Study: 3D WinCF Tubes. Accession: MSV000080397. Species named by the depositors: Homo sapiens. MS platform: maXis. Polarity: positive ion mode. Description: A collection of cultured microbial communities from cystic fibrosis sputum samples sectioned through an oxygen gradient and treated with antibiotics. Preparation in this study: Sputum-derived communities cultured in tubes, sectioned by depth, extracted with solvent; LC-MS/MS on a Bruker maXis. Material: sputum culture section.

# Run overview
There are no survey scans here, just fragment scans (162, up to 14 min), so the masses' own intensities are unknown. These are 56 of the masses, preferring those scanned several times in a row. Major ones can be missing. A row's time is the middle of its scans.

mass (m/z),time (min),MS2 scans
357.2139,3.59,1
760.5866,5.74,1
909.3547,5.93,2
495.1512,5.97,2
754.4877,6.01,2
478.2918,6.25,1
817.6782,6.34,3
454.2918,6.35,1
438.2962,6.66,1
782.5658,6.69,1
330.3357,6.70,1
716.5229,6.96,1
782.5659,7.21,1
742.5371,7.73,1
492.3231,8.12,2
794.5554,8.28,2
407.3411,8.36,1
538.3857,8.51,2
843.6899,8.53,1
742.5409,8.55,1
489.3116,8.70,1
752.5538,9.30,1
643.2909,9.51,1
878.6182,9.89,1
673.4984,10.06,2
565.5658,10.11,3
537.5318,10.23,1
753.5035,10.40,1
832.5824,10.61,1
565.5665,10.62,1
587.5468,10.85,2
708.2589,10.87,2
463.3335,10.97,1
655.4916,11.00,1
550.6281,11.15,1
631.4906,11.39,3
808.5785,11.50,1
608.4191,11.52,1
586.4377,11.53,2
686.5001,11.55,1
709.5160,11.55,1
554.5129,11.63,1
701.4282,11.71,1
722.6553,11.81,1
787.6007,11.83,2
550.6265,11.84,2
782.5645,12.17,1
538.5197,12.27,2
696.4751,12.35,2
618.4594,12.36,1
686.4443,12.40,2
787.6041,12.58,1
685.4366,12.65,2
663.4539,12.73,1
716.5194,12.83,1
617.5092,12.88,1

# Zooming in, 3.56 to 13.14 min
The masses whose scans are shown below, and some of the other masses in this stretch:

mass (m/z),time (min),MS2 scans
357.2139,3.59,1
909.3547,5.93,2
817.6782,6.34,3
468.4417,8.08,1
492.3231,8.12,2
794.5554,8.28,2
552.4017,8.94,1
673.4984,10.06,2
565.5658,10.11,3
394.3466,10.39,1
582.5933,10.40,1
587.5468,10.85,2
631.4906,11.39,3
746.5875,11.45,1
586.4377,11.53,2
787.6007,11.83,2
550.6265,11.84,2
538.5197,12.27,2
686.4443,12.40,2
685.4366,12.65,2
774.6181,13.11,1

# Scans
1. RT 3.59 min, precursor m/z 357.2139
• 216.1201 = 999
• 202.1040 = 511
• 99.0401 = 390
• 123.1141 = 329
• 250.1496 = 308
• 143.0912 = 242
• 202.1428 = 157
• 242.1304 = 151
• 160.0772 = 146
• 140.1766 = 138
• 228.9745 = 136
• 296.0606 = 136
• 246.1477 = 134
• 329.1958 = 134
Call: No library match. Formula: undetermined. Small ions: 143.0912 C5H11N4O+.

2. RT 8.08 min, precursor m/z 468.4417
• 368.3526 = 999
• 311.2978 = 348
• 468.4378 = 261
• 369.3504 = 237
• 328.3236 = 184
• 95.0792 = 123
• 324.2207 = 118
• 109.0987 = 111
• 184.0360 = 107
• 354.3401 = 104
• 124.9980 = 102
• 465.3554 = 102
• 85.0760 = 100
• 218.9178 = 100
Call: Ion formula probably C29H58NO3+.

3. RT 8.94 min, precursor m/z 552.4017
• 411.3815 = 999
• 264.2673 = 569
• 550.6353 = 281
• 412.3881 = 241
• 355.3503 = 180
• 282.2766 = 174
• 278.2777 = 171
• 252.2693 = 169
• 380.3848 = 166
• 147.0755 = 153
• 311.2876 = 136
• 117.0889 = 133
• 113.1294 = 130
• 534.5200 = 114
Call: Ion formula probably C28H59NO7P+. Confidence 0.75. Class: Glycerophospholipids.
Annotated peaks:
  m/z 411.3815 C26H51O3+
  m/z 380.3848 C25H50NO+
  m/z 282.2766 C18H36NO+
  m/z 264.2673 C18H34N+
  m/z 252.2693 C17H34N+

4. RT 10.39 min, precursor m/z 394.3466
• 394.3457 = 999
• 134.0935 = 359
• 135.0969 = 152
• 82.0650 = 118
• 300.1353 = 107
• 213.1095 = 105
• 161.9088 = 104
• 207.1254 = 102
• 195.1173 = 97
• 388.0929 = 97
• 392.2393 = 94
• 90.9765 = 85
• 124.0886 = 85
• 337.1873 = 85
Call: Ion formula probably C28H44N+. A better scan would help confirm this.

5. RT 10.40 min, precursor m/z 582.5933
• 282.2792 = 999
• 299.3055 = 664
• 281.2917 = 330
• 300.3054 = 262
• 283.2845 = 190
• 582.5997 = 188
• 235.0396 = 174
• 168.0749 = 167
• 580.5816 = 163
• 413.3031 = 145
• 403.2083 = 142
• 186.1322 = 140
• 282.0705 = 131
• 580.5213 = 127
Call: Ion formula probably C36H76N3O2+. This ion alone may not settle the call.

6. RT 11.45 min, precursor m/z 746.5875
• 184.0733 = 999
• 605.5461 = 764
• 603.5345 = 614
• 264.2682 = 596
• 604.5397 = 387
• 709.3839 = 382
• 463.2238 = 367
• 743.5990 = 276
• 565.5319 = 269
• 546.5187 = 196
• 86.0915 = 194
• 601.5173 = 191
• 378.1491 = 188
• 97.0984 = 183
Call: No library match. Formula: undetermined.

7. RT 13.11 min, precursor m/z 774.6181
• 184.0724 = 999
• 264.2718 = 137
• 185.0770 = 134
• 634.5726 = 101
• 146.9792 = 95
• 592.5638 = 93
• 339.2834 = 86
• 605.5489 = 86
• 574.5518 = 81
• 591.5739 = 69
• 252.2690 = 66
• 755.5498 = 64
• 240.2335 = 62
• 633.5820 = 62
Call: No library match. Formula: undetermined.

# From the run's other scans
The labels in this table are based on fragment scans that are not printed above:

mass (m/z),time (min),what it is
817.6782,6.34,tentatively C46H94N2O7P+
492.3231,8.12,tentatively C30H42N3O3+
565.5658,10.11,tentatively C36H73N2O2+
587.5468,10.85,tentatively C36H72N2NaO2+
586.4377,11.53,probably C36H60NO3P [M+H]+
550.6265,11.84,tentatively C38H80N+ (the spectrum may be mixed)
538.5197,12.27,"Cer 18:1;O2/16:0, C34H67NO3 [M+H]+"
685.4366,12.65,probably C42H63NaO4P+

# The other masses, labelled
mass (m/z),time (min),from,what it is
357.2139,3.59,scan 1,unlabelled
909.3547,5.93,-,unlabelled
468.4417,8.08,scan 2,tentatively C29H58NO3+
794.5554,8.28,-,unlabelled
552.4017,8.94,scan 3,tentatively C28H59NO7P+
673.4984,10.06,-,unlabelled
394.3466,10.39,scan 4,tentatively C28H44N+
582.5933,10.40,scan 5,tentatively C36H76N3O2+
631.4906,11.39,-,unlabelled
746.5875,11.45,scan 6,unlabelled
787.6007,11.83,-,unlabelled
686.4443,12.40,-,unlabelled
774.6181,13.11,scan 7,unlabelled